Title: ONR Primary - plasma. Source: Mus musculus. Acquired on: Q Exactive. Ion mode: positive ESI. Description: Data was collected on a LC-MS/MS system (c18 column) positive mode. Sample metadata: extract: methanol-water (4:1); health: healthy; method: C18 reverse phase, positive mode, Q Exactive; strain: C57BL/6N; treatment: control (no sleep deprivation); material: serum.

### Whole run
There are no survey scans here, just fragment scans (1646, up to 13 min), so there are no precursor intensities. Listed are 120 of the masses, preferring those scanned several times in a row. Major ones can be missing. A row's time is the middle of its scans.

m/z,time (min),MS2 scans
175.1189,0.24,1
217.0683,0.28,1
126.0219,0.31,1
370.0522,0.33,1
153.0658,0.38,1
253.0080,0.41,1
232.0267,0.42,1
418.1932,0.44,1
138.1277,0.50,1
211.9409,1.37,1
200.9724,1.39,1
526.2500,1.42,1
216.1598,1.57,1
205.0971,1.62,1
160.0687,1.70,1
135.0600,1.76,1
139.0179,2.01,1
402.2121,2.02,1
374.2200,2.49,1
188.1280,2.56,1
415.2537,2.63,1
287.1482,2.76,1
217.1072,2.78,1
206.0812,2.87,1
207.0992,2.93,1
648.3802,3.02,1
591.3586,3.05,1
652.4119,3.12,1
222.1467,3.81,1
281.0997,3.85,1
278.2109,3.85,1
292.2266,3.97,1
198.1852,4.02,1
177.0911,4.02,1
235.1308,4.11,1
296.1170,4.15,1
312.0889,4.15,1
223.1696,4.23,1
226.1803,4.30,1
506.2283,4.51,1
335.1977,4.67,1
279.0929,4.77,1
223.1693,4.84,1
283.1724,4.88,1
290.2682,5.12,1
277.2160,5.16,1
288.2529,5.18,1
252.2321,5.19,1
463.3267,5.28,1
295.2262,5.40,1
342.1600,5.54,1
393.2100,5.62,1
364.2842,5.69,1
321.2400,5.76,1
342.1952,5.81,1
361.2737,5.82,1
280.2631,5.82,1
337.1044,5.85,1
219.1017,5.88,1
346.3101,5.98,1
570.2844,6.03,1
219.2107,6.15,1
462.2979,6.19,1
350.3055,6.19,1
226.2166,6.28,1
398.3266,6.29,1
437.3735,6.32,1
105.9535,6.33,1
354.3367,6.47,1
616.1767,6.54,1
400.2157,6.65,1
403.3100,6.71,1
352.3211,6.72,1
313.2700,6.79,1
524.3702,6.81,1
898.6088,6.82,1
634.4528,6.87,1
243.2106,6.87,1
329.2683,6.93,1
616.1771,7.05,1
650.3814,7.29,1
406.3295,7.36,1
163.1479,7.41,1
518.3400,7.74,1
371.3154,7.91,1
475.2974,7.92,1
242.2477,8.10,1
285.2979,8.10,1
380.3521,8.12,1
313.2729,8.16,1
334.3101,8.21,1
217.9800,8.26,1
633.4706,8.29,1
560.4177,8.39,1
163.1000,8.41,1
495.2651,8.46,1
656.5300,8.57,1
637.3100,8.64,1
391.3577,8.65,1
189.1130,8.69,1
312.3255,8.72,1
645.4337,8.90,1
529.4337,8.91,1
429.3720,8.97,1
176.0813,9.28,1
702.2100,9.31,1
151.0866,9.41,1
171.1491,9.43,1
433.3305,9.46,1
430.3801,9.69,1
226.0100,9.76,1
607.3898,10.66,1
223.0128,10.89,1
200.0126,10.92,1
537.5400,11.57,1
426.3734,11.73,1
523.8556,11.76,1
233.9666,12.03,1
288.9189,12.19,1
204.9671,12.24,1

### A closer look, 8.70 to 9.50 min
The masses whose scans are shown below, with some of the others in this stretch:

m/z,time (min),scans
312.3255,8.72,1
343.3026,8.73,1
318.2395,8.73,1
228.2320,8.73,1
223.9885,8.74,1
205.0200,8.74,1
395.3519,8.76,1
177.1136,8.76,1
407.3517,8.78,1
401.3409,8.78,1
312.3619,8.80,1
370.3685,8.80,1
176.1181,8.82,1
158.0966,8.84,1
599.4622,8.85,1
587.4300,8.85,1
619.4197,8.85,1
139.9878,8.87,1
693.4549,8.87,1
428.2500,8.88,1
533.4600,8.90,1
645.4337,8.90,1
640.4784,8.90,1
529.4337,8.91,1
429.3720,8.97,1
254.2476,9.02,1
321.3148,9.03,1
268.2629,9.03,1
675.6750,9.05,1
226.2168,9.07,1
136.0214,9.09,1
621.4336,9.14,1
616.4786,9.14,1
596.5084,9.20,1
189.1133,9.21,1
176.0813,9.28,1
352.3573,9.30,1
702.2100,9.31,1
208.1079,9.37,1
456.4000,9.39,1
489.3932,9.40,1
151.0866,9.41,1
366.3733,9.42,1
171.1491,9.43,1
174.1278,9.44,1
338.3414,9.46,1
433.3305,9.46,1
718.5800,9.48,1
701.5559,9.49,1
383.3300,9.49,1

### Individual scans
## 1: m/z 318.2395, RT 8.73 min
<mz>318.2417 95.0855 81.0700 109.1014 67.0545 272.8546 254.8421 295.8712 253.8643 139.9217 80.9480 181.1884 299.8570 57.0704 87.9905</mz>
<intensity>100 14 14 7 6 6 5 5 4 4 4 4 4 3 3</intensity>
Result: Low-mass fragments fit 109.1014 C8H13+, 95.0855 C7H11+, 81.0700 C6H9+, 67.0545 C5H7+, 57.0704 C4H9+. No confident formula. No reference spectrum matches.

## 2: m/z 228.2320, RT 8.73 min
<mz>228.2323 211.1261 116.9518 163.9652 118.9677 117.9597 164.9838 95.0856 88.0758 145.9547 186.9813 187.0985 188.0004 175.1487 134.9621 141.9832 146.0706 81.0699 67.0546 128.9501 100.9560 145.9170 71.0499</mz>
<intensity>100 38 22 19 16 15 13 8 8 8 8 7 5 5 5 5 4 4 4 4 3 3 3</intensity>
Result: Ion formula C14H30NO+; adduct and structure open. May be an in-source fragment.

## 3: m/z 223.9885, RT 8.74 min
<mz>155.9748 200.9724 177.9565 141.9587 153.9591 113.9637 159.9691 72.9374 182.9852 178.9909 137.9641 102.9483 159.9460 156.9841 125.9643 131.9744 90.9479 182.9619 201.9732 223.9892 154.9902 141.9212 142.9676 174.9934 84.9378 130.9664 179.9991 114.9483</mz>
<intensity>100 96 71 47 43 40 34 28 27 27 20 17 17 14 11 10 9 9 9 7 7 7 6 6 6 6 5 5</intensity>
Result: Reads as inorganic or metal-containing ion.

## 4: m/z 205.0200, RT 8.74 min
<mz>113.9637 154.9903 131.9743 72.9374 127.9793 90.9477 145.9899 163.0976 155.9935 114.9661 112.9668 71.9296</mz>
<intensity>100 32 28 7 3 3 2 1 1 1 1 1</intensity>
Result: Reads as inorganic or metal-containing ion.

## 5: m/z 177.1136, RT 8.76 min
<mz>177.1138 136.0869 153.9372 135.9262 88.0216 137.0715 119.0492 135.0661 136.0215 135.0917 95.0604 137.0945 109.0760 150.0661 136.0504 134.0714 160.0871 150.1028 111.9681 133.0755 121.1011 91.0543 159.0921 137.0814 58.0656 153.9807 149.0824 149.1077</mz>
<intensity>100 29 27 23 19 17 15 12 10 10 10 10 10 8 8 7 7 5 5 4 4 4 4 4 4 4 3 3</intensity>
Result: Tentative composition C9H13N4+. A better scan would help confirm this.

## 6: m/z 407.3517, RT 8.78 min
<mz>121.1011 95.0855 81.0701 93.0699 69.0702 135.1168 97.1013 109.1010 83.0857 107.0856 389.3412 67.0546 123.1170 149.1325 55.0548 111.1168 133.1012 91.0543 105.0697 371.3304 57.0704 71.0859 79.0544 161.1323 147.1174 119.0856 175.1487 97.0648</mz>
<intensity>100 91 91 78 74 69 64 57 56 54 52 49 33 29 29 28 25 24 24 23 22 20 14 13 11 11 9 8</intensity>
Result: Ion formula C26H47O3+; adduct and structure open.
Peak assignments:
55.0548 = C4H7+
57.0704 = C4H9+
67.0546 = C5H7+
69.0702 = C5H9+
71.0859 = C5H11+
79.0544 = C6H7+
81.0701 = C6H9+
83.0857 = C6H11+
91.0543 = C7H7+
93.0699 = C7H9+
95.0855 = C7H11+
97.0648 = C6H9O+
97.1013 = C7H13+
105.0697 = C8H9+
107.0856 = C8H11+
109.1010 = C8H13+
111.1168 = C8H15+
119.0856 = C9H11+
121.1011 = C9H13+
123.1170 = C9H15+
133.1012 = C10H13+
135.1168 = C10H15+
147.1174 = C11H15+
149.1325 = C11H17+
161.1323 = C12H17+
175.1487 = C13H19+
371.3304 = C26H43O+ (loss of 2 H2O)
389.3412 = C26H45O2+ (loss of H2O)

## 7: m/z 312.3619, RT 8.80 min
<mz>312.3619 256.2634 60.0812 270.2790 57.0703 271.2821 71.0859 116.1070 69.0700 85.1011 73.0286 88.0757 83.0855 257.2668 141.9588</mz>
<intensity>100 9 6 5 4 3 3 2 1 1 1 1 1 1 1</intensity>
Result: Tentative composition C21H46N+.

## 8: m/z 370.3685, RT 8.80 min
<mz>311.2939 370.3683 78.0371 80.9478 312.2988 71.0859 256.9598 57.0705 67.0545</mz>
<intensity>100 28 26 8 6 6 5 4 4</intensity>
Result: [M]+ of C23H48NO2; a weak lead is Choline stearate, CCCCCCCCCCCCCCCCCC(=O)OCC[N+](C)(C)C or something close to it. Class: Organonitrogen compounds.
Possible structures for C23H48NO2 [M]+ (probability):
Choline stearate, CCCCCCCCCCCCCCCCCC(=O)OCC[N+](C)(C)C (0.45)
something else (0.55)
Peak assignments:
57.0705 = C4H9+
67.0545 = C5H7+
71.0859 = C5H11+
311.2939 = C20H39O2+ (loss of C3H9N)
370.3683 = precursor

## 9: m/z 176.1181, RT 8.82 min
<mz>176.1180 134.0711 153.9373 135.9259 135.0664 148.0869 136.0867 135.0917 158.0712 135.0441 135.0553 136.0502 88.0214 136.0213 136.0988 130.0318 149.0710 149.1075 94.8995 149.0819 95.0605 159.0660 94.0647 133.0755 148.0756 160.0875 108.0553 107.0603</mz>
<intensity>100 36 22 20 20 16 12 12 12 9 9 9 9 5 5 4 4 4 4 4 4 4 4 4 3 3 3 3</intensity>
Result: Tentative composition C10H14N3+.

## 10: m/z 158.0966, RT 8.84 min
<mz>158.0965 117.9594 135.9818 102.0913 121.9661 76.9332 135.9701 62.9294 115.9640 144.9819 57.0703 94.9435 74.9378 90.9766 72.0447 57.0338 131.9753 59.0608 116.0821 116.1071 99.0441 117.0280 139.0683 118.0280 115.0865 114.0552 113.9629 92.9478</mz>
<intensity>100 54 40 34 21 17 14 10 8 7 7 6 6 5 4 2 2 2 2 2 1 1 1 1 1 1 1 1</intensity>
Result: Reads as inorganic or metal-containing ion. A better scan would help confirm this.

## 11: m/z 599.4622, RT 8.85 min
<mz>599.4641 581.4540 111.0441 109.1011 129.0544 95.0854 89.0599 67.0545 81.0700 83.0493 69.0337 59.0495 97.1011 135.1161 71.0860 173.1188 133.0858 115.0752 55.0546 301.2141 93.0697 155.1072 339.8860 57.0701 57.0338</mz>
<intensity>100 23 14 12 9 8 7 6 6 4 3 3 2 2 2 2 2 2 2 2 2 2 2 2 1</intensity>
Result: Tentative composition C36H64NaO5+. This ion alone may not settle the call.
Peak assignments:
55.0546 = C4H7+
57.0338 = C3H5O+
57.0701 = C4H9+
59.0495 = C3H7O+
67.0545 = C5H7+
69.0337 = C4H5O+
71.0860 = C5H11+
81.0700 = C6H9+
83.0493 = C5H7O+
93.0697 = C7H9+
95.0854 = C7H11+
97.1011 = C7H13+
109.1011 = C8H13+
111.0441 = C6H7O2+
115.0752 = C6H11O2+
129.0544 = C6H9O3+
135.1161 = C10H15+
155.1072 = C9H15O2+
301.2141 = C18H30NaO2+
581.4540 = C36H62NaO4+ (loss of H2O)
599.4641 = precursor

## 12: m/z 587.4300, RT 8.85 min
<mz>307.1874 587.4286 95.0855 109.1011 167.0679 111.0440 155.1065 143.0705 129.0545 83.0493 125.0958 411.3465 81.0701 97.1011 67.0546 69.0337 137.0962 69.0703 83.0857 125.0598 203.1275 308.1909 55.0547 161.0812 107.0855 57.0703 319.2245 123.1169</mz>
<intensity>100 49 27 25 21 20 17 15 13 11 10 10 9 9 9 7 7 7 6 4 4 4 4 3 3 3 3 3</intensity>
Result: Low-mass fragments fit 155.1065 C9H15O2+, 143.0705 C7H11O3+, 137.0962 C9H13O+, 129.0545 C6H9O3+, 125.0958 C8H13O+, 111.0440 C6H7O2+, 109.1011 C8H13+, 97.1011 C7H13+, 95.0855 C7H11+, 83.0857 C6H11+, 83.0493 C5H7O+, 81.0701 C6H9+, 69.0703 C5H9+, 69.0337 C4H5O+, 67.0546 C5H7+. No confident formula. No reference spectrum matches.

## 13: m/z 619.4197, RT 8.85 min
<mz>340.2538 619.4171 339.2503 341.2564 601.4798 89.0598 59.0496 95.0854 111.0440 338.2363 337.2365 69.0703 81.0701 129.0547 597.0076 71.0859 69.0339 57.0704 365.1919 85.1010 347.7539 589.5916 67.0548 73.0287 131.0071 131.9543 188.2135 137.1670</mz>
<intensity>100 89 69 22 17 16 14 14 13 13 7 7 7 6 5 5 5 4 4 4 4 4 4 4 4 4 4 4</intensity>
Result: Low-mass fragments fit 129.0547 C6H9O3+, 111.0440 C6H7O2+, 95.0854 C7H11+, 89.0598 C4H9O2+, 81.0701 C6H9+, 69.0703 C5H9+, 59.0496 C3H7O+. Often a marker: 89.0598 (polyethylene glycol unit); isomers are possible. No confident formula. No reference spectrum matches.

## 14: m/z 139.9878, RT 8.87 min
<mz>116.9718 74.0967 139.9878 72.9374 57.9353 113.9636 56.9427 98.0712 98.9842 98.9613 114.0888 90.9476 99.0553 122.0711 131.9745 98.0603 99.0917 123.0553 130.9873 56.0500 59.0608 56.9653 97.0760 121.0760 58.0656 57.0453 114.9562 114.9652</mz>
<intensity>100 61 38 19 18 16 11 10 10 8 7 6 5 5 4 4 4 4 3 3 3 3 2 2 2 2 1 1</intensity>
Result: No confident formula. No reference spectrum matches.

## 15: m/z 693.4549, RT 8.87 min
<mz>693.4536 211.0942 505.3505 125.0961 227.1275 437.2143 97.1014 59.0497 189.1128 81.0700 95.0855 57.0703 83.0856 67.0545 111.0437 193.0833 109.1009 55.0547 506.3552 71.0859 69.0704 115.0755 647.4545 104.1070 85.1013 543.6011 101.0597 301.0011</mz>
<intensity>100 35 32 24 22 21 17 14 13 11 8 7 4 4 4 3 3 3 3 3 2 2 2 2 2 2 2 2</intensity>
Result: Tentative composition C37H66NaO10+.
Peak assignments:
55.0547 = C4H7+
57.0703 = C4H9+
59.0497 = C3H7O+
67.0545 = C5H7+
69.0704 = C5H9+
71.0859 = C5H11+
81.0700 = C6H9+
83.0856 = C6H11+
85.1013 = C6H13+
95.0855 = C7H11+
97.1014 = C7H13+
101.0597 = C5H9O2+
109.1009 = C8H13+
111.0437 = C6H7O2+
115.0755 = C6H11O2+
125.0961 = C8H13O+
189.1128 = C9H17O4+
193.0833 = C9H14NaO3+
211.0942 = C9H16NaO4+
227.1275 = C12H19O4+
437.2143 = C21H34NaO8+
693.4536 = precursor

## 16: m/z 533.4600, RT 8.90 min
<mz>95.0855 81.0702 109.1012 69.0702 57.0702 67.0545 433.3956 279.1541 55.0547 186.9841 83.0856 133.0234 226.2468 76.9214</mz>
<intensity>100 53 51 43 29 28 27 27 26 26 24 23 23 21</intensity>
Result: Low-mass fragments fit 109.1012 C8H13+, 95.0855 C7H11+, 83.0856 C6H11+, 81.0702 C6H9+, 69.0702 C5H9+, 67.0545 C5H7+, 57.0702 C4H9+, 55.0547 C4H7+. Ranked ion formulas (unconfirmed): C31H65O4S+, score 0.13. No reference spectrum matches.

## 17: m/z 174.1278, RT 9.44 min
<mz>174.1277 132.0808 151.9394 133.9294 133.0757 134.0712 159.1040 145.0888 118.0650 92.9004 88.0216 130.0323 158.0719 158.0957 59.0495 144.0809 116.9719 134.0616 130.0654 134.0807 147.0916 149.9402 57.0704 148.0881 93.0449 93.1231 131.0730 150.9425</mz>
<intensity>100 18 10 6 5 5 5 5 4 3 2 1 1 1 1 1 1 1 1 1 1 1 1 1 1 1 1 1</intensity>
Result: Tentatively 2,2,4-Trimethyl-1,2-dihydroquinoline, CC1=CC(C)(C)Nc2ccccc21 (C12H15N, [M+H]+).

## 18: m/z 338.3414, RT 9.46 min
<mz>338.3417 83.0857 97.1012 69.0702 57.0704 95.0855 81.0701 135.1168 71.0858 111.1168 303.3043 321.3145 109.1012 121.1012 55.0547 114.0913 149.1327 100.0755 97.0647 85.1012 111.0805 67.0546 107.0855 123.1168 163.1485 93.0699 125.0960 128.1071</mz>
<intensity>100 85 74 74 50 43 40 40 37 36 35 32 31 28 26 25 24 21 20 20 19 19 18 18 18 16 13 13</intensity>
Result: Ion C22H44NO+, likely [M+H]+ of C22H43NO; structure open. Class: Fatty Acyls.
Peak assignments:
55.0547 = C4H7+
57.0704 = C4H9+
67.0546 = C5H7+
69.0702 = C5H9+
71.0858 = C5H11+
81.0701 = C6H9+
83.0857 = C6H11+
85.1012 = C6H13+
93.0699 = C7H9+
95.0855 = C7H11+
97.0647 = C6H9O+
97.1012 = C7H13+
100.0755 = C5H10NO+
107.0855 = C8H11+
109.1012 = C8H13+
111.0805 = C7H11O+
111.1168 = C8H15+
114.0913 = C6H12NO+
121.1012 = C9H13+
123.1168 = C9H15+
125.0960 = C8H13O+
128.1071 = C7H14NO+
135.1168 = C10H15+
149.1327 = C11H17+
163.1485 = C12H19+
303.3043 = C22H39+ (loss of H2O + NH3)
321.3145 = C22H41O+ (loss of NH3)
338.3417 = precursor

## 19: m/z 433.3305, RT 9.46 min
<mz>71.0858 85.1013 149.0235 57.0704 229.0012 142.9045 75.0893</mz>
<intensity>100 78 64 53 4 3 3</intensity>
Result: Ion C27H45O4+, likely [M+H]+ of C27H44O4; structure open. Class: Benzene and substituted derivatives.
Possible structures for C27H44O4 [M+H]+ (probability):
CC(C)CCCCCCCOC(=O)c1ccccc1C(=O)OCCCCCCC(C)C (0.14)
2-O-decyl 1-O-nonyl benzene-1,2-dicarboxylate, CCCCCCCCCCOC(=O)c1ccccc1C(=O)OCCCCCCCCC (0.09)
something else (0.77)
Peak assignments:
57.0704 = C4H9+
71.0858 = C5H11+
85.1013 = C6H13+
149.0235 = C8H5O3+

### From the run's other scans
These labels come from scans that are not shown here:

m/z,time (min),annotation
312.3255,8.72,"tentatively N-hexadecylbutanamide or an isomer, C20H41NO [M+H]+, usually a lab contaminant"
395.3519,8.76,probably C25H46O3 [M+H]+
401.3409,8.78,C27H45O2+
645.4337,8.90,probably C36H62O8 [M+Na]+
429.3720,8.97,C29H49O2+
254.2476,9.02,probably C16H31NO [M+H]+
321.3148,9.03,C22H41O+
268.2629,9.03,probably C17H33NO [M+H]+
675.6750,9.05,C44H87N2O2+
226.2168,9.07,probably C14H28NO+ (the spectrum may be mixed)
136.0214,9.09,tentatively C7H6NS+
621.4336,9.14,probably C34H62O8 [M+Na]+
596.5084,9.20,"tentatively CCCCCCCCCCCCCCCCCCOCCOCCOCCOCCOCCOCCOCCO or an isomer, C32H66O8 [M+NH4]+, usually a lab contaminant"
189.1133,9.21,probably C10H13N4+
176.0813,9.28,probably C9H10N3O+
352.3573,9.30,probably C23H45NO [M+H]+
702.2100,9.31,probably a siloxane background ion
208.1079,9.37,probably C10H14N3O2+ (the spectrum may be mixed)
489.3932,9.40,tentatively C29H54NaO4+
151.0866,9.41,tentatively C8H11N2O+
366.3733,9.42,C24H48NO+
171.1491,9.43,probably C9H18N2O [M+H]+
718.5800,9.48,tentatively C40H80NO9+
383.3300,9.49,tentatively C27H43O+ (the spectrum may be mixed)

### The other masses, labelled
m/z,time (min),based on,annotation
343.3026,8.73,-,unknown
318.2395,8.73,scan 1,unknown
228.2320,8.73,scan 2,probably C14H30NO+
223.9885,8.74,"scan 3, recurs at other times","probably an inorganic or metal-containing ion (perhaps background, or a peak's tail)"
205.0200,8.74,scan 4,probably an inorganic or metal-containing ion
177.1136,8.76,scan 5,tentatively C9H13N4+
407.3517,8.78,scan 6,C26H47O3+
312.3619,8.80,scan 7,tentatively C21H46N+
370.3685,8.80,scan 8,"tentatively Choline stearate or an isomer, C23H48NO2 [M]+"
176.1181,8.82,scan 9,tentatively C10H14N3+
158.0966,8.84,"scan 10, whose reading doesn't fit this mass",unknown
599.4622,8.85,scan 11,tentatively C36H64NaO5+
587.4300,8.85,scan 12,unknown
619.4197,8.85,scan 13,unknown
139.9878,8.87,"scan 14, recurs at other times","unknown (perhaps background, or a peak's tail)"
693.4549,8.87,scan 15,tentatively C37H66NaO10+
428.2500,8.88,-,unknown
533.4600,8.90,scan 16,unknown
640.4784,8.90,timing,probably [M+NH4]+ of the molecule that gives 645.4337 (C36H62O8)
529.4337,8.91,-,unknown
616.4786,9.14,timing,probably [M+NH4]+ of the molecule that gives 621.4336 (C34H62O8)
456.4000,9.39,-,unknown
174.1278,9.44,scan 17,"tentatively 2,2,4-Trimethyl-1,2-dihydroquinoline, C12H15N [M+H]+, usually a lab contaminant"
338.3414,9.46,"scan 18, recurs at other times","probably C22H43NO [M+H]+ (perhaps background, or a peak's tail)"
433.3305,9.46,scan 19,probably C27H44O4 [M+H]+
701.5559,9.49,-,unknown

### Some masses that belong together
- At 8.90 min, 2 masses probably come from one molecule, C36H62O8: 645.4337 [M+Na]+ and 640.4784 [M+NH4]+.
- At 9.14 min, 2 masses probably come from one molecule, C34H62O8: 621.4336 [M+Na]+ and 616.4786 [M+NH4]+.